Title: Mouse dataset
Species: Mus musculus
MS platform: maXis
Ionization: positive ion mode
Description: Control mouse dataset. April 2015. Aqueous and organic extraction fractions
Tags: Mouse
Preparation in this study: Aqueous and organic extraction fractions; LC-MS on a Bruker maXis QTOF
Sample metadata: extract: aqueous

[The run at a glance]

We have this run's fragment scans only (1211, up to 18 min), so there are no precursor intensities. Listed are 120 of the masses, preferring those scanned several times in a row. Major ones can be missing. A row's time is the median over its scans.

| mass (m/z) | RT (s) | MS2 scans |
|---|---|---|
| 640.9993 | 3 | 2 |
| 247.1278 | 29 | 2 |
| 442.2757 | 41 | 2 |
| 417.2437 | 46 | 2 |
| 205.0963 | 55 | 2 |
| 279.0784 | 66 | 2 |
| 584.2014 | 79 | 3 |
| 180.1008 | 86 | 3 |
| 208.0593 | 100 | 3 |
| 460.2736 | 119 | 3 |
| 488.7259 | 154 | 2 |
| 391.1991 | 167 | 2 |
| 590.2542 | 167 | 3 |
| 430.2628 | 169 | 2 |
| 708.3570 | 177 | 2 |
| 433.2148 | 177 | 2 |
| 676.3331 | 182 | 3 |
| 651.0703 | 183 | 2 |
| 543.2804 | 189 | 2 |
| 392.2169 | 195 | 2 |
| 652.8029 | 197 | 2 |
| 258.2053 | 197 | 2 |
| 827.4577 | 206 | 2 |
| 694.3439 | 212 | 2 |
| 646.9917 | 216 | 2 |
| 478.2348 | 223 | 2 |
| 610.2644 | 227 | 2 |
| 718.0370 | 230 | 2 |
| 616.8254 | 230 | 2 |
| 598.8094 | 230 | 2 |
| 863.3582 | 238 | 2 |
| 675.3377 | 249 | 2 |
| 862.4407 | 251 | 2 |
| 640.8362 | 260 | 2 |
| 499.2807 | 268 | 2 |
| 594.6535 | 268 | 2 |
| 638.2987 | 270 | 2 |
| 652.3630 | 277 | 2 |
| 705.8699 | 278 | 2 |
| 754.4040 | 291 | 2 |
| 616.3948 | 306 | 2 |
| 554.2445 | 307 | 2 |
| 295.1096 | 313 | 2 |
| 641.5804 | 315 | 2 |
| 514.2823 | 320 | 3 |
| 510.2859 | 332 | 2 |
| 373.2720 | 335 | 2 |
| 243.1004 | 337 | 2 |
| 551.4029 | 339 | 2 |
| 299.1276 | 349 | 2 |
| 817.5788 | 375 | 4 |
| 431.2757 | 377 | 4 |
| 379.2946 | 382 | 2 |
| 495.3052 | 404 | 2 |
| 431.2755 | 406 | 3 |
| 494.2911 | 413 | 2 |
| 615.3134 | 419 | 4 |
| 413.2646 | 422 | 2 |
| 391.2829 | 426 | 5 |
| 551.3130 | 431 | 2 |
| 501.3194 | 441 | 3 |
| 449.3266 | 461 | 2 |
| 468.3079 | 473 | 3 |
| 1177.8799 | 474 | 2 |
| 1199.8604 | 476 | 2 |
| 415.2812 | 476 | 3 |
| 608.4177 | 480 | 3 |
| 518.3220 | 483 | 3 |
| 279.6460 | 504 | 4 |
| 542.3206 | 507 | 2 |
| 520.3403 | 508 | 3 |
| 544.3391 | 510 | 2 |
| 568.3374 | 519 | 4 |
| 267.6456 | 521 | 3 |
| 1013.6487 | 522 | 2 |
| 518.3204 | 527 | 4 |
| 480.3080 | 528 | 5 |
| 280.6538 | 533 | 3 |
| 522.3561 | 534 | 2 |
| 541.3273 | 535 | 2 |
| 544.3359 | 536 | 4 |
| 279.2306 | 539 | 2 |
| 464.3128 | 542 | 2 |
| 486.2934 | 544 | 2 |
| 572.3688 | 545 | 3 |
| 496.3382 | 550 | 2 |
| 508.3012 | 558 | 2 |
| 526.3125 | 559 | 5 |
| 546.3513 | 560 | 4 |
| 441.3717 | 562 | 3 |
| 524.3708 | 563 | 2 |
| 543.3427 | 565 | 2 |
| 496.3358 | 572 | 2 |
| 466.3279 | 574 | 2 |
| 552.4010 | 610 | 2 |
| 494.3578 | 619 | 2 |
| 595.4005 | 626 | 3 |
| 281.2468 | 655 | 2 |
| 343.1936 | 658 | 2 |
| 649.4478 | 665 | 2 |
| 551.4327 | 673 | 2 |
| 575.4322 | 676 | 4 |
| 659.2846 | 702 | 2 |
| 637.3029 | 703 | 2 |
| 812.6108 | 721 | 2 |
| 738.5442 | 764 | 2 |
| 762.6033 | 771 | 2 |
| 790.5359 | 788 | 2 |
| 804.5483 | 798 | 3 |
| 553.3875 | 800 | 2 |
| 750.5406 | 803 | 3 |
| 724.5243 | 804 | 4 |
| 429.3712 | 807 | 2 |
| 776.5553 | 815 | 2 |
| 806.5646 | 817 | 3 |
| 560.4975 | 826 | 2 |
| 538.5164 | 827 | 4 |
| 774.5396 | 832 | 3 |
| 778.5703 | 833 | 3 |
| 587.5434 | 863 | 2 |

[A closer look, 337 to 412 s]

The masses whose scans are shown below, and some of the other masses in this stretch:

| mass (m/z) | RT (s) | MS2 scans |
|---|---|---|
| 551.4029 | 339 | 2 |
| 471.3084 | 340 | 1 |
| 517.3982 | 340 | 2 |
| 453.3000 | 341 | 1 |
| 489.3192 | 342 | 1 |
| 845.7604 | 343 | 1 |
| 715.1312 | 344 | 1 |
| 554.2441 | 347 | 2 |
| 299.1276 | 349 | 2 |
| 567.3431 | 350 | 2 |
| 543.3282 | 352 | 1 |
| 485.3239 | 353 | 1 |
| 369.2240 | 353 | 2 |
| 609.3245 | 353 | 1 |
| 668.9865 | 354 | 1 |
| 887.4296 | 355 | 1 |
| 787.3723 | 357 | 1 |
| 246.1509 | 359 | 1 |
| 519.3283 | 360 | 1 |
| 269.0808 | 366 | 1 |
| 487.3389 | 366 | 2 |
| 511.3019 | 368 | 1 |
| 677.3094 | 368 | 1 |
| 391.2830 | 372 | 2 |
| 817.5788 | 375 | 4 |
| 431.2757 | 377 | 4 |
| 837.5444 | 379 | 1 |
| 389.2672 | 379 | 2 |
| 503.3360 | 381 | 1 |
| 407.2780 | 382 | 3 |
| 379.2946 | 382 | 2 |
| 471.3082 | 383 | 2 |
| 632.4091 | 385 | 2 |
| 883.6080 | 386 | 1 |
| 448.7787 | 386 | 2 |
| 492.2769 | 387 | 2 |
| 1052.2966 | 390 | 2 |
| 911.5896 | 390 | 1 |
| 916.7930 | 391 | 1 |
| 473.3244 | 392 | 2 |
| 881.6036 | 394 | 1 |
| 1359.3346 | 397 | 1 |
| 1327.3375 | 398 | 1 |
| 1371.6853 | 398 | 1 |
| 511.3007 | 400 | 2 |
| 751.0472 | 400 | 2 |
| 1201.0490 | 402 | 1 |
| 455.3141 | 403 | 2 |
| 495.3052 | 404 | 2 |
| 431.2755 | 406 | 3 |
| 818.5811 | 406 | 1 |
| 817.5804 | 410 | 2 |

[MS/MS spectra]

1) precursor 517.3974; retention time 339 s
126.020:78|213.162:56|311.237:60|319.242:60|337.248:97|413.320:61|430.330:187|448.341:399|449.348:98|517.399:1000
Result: Unknown.

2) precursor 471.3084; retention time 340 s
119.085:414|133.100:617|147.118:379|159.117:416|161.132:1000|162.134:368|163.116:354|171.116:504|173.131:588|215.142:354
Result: Best ion formula, uncertain: C29H43O5+. Much of the strong signal is not assigned to this ion.

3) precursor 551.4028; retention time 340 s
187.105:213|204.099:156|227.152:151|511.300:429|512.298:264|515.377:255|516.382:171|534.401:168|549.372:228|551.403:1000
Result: Best ion formula, uncertain: C31H55N2O6+. A better scan would help confirm this. Much of the strong signal is not assigned to this ion.

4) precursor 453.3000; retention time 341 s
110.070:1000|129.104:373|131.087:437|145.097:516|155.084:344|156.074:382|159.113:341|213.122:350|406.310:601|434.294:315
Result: Small ions: 110.070 C5H8N3+.

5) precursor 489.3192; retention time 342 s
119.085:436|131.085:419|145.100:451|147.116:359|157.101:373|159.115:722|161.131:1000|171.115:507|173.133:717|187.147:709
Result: The ion is C29H45O6+. (p = 1.00).
Assigned peaks: 119.085: C9H11+ | 131.085: C10H11+ | 145.100: C11H13+ | 147.116: C11H15+ | 157.101: C12H13+ | 159.115: C12H15+ | 171.115: C13H15+ | 173.133: C13H17+ | 187.147: C14H19+
Structure candidates for C29H44O6 [M+H]+, most likely first: 0.15 CC1(C)CCC2(C(=O)O)CCC3=C(CCC4C3(C)CCC3C4(C)CC(O)C(O)C3(C)C(=O)O)C2C1 | 0.85 not listed

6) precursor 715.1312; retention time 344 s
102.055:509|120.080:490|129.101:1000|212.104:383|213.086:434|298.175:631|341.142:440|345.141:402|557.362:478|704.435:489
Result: Small ions: 102.055 C4H8NO2+.

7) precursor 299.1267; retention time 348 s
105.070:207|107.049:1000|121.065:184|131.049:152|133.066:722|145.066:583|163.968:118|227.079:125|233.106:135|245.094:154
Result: The ion is C18H19O4+.

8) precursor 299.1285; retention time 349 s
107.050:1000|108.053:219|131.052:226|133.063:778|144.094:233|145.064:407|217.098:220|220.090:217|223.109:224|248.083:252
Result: Best ion formula, uncertain: C18H19O4+. Much of the strong signal is not assigned to this ion.

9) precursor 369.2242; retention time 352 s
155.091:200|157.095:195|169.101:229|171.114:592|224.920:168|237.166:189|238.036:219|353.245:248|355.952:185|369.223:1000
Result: Best ion formula, uncertain: C18H34NaO6+. This ion alone may not settle the call.

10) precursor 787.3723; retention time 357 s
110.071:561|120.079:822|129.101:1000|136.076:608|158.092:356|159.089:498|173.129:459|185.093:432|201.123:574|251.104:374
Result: Unassigned.

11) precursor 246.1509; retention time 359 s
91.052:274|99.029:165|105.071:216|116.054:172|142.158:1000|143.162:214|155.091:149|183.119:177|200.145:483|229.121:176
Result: Best ion formula, uncertain: C12H24NO2S+. A better scan would help confirm this. Much of the strong signal is not assigned to this ion.

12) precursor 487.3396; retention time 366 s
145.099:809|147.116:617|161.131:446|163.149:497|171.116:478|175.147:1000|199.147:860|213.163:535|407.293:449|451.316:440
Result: The ion is C30H47O5+. (p = 0.99).
Assigned peaks: 147.116: C11H15+ | 161.131: C12H17+ | 163.149: C12H19+ | 171.116: C13H15+ | 175.147: C13H19+ | 199.147: C15H19+ | 213.163: C16H21+ | 407.293: C28H39O2+

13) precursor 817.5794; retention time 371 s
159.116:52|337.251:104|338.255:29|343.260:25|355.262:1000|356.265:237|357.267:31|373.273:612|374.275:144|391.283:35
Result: The ion is C48H81O10+. (p = 1.00). Likely class: Steroids and steroid derivatives.
Assigned peaks: 159.116: C12H15+ | 337.251: C24H33O+ | 355.262: C24H35O2+ | 373.273: C24H37O3+

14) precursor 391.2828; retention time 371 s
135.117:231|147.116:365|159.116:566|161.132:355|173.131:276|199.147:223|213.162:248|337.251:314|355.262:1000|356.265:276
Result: Likely formula C24H38O4 ([M+H]+, ion C24H39O4+). (p = 0.81). Likely class: Steroids and steroid derivatives.
Assigned peaks: 135.117: C10H15+ | 147.116: C11H15+ | 159.116: C12H15+ | 161.132: C12H17+ | 173.131: C13H17+ | 199.147: C15H19+ | 213.162: C16H21+ | 337.251: C24H33O+ | 355.262: C24H35O2+
Structure candidates, most likely first: 0.16 CC(CCC(=O)O)C1CCC2C3CC(=O)C4CC(O)CCC4(C)C3CCC12C as [M+H]+ | 0.06 3beta,7beta-Dihydroxychol-5-en-24-oic Acid, CC(CCC(=O)O)C1CCC2C3C(O)C=C4CC(O)CCC4(C)C3CCC12C as [M+H]+ | 0.04 Muricholic acid, CC(CCC(=O)O)C1CCC2C3C(O)C(O)C4CC(O)CCC4(C)C3CCC12C as [M+H-H2O]+ | 0.04 12alpha-hydroxy-3-oxo-5beta-cholan-24-oate, CC(CCC(=O)O)C1CCC2C3CCC4CC(=O)CCC4(C)C3CC(O)C12C as [M+H]+ | 0.70 not listed

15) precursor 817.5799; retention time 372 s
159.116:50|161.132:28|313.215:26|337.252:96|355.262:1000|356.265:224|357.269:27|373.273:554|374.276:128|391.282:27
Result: The ion is C48H81O10+. (p = 1.00). Likely class: Steroids and steroid derivatives.
Assigned peaks: 159.116: C12H15+ | 337.252: C24H33O+ | 355.262: C24H35O2+ | 373.273: C24H37O3+

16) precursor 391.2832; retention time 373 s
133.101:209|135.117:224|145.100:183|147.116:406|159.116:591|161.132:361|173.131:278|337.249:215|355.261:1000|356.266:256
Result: Likely formula C24H38O4 ([M+H]+, ion C24H39O4+). (p = 0.81). Likely class: Steroids and steroid derivatives.
Assigned peaks: 133.101: C10H13+ | 135.117: C10H15+ | 145.100: C11H13+ | 147.116: C11H15+ | 159.116: C12H15+ | 161.132: C12H17+ | 173.131: C13H17+ | 355.261: C24H35O2+
Structure candidates, most likely first: 0.16 CC(CCC(=O)O)C1CCC2C3CC(=O)C4CC(O)CCC4(C)C3CCC12C as [M+H]+ | 0.06 3beta,7beta-Dihydroxychol-5-en-24-oic Acid, CC(CCC(=O)O)C1CCC2C3C(O)C=C4CC(O)CCC4(C)C3CCC12C as [M+H]+ | 0.04 Muricholic acid, CC(CCC(=O)O)C1CCC2C3C(O)C(O)C4CC(O)CCC4(C)C3CCC12C as [M+H-H2O]+ | 0.04 12alpha-hydroxy-3-oxo-5beta-cholan-24-oate, CC(CCC(=O)O)C1CCC2C3CCC4CC(=O)CCC4(C)C3CC(O)C12C as [M+H]+ | 0.70 not listed

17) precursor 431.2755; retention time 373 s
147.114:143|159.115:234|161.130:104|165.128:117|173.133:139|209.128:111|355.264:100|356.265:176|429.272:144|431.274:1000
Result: Best ion formula, uncertain: C24H40NaO5+.

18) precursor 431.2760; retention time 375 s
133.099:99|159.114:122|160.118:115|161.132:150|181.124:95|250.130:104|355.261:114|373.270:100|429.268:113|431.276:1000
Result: Best ion formula, uncertain: C24H40NaO5+.

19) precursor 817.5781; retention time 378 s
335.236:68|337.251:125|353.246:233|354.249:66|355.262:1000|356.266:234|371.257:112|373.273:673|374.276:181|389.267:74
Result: The ion is C48H81O10+. (p = 1.00). Likely class: Steroids and steroid derivatives.
Assigned peaks: 335.236: C24H31O+ | 337.251: C24H33O+ | 353.246: C24H33O2+ | 355.262: C24H35O2+ | 371.257: C24H35O3+ | 373.273: C24H37O3+ | 389.267: C24H37O4+

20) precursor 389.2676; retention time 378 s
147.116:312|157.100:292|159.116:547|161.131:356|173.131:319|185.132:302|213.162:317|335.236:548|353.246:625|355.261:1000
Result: The ion is C24H37O4+. (p = 1.00). Likely class: Steroids and steroid derivatives.
Assigned peaks: 147.116: C11H15+ | 157.100: C12H13+ | 159.116: C12H15+ | 161.131: C12H17+ | 173.131: C13H17+ | 185.132: C14H17+ | 213.162: C16H21+ | 335.236: C24H31O+ | 353.246: C24H33O2+

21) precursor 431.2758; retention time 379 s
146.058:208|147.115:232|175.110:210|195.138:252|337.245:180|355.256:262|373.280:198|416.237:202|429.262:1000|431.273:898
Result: Best ion formula, uncertain: C24H40NaO5+.

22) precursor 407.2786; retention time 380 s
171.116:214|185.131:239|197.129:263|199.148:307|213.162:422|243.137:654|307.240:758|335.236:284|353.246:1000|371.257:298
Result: Level 3: C24H38O5 | [M+H]+ | 3-alpha-7-beta-12-keto or isomer | CC(CCC(=O)O)C1CCC2C3C(O)CC4CC(O)CCC4(C)C3CC(=O)C12C. Belongs to Steroids and steroid derivatives.
Assigned peaks: 171.116: C13H15+ | 185.131: C14H17+ | 199.148: C15H19+ | 213.162: C16H21+ | 307.240: C23H31+ | 335.236: C24H31O+ | 353.246: C24H33O2+ | 371.257: C24H35O3+

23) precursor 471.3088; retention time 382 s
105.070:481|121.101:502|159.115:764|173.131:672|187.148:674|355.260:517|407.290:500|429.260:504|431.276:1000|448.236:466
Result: Best ion formula, uncertain: C29H43O5+. (p = 0.87).
Assigned peaks: 105.070: C8H9+ | 121.101: C9H13+ | 159.115: C12H15+ | 173.131: C13H17+ | 187.148: C14H19+ | 355.260: C24H35O2+ | 429.260: C26H37O5+ | 431.276: C26H39O5+
Structure candidates for C29H42O5 [M+H]+, most likely first: 0.07 C=C1CCC2(C(=O)O)CCC3(C)C(=CCC4C5(C)CC(O)C(O)C(C)(C=O)C5CCC43C)C2C1 | 0.05 C=C1CCC23CCC4(C)C5(C)CCC6C(C)(CO)C(O)CCC6(C)C5C5OC5C4(OC2=O)C3C1 | 0.88 not listed

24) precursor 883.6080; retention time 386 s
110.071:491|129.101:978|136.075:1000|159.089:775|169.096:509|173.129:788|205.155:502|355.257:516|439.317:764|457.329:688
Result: Not annotated.

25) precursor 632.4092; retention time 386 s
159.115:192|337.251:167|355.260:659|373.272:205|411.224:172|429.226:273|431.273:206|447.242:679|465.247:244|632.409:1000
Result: No annotation.

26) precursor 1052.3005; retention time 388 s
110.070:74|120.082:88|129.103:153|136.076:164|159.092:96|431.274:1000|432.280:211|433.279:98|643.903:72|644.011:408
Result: Small ions: 136.076 C8H10NO+.

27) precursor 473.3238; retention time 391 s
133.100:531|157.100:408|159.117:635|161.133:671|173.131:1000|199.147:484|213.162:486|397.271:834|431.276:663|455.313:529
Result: The ion is C29H45O5+. (p = 1.00).
Assigned peaks: 133.100: C10H13+ | 157.100: C12H13+ | 159.117: C12H15+ | 161.133: C12H17+ | 173.131: C13H17+ | 199.147: C15H19+ | 397.271: C26H37O3+ | 431.276: C26H39O5+ | 455.313: C29H43O4+

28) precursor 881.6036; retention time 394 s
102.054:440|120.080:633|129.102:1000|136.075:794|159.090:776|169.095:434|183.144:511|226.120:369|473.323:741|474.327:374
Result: Small ions: 120.080 C8H10N+, 102.054 C4H8NO2+.

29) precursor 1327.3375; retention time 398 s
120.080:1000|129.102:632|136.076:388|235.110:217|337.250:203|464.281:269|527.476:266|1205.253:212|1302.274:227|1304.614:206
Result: Small ions: 136.076 C8H10NO+, 120.080 C8H10N+.

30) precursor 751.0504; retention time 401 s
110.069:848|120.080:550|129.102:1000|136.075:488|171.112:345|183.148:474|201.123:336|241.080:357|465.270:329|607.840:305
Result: Small ions: 120.080 C8H10N+.

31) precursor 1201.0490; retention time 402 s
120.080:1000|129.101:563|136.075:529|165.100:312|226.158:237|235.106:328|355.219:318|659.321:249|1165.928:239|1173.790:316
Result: Small ions: 120.080 C8H10N+.

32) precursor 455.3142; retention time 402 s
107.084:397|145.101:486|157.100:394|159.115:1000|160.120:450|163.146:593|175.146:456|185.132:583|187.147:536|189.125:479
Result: The ion is C29H43O4+.

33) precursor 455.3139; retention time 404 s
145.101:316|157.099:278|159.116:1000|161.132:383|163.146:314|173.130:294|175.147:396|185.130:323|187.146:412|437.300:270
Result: The ion is C29H43O4+. (p = 0.99).
Assigned peaks: 145.101: C11H13+ | 159.116: C12H15+ | 161.132: C12H17+ | 175.147: C13H19+

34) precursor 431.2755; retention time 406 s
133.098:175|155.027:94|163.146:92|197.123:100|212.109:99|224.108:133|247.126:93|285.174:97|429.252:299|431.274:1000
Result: Best ion formula, uncertain: C24H40NaO5+. A better scan would help confirm this.

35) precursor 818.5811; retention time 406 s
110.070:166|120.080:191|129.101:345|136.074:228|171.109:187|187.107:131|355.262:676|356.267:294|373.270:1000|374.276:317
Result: Small ions: 120.080 C8H10N+.

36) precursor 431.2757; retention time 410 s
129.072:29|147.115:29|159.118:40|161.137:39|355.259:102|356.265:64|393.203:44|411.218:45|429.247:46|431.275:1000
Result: Best ion formula, uncertain: C24H40NaO5+.

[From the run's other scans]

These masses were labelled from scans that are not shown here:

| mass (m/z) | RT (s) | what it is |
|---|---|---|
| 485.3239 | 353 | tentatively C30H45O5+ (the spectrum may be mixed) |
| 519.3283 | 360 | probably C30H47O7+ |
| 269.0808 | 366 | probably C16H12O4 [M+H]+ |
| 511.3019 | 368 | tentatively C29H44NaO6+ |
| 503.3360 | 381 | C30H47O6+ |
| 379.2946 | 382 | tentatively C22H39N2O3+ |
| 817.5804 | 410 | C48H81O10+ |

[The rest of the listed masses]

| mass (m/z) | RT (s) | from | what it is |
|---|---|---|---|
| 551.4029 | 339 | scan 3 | tentatively C31H55N2O6+ (the spectrum may be mixed) |
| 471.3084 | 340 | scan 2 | tentatively C29H43O5+ (the spectrum may be mixed) |
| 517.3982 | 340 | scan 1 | unlabelled |
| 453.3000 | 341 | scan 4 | unlabelled |
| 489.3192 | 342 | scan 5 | C29H45O6+ |
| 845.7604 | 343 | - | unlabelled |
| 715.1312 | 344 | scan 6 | unlabelled |
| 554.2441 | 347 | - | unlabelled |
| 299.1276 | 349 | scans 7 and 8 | probably C18H19O4+ |
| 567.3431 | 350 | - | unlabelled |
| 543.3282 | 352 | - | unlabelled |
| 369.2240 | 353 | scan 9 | tentatively C18H34NaO6+ |
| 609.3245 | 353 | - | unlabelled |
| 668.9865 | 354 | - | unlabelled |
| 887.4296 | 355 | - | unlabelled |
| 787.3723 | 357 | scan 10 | unlabelled |
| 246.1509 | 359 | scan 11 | tentatively C12H24NO2S+ (the spectrum may be mixed) |
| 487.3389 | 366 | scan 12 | C30H47O5+ |
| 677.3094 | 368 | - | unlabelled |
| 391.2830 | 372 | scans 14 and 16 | probably C24H38O4 [M+H]+ |
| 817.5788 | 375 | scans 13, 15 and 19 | C48H81O10+ |
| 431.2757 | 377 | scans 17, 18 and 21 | tentatively C24H40NaO5+ |
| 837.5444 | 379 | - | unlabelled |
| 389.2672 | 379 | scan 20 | C24H37O4+ |
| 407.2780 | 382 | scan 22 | tentatively 3-alpha-7-beta-12-keto or an isomer, C24H38O5 [M+H]+ |
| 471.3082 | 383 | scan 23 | tentatively C29H43O5+ |
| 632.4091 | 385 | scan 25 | unlabelled |
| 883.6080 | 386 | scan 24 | unlabelled |
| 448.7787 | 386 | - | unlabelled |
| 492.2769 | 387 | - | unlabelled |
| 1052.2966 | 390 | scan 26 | unlabelled |
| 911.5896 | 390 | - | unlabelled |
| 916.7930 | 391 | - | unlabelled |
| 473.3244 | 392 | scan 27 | C29H45O5+ |
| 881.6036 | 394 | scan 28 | unlabelled |
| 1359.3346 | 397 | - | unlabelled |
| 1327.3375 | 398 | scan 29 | unlabelled |
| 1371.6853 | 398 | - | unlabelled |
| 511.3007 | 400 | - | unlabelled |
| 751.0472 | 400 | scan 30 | unlabelled |
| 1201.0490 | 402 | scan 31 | unlabelled |
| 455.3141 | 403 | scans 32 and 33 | probably C29H43O4+ |
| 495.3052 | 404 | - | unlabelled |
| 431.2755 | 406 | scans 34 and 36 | tentatively C24H40NaO5+ |
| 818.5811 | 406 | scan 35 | unlabelled |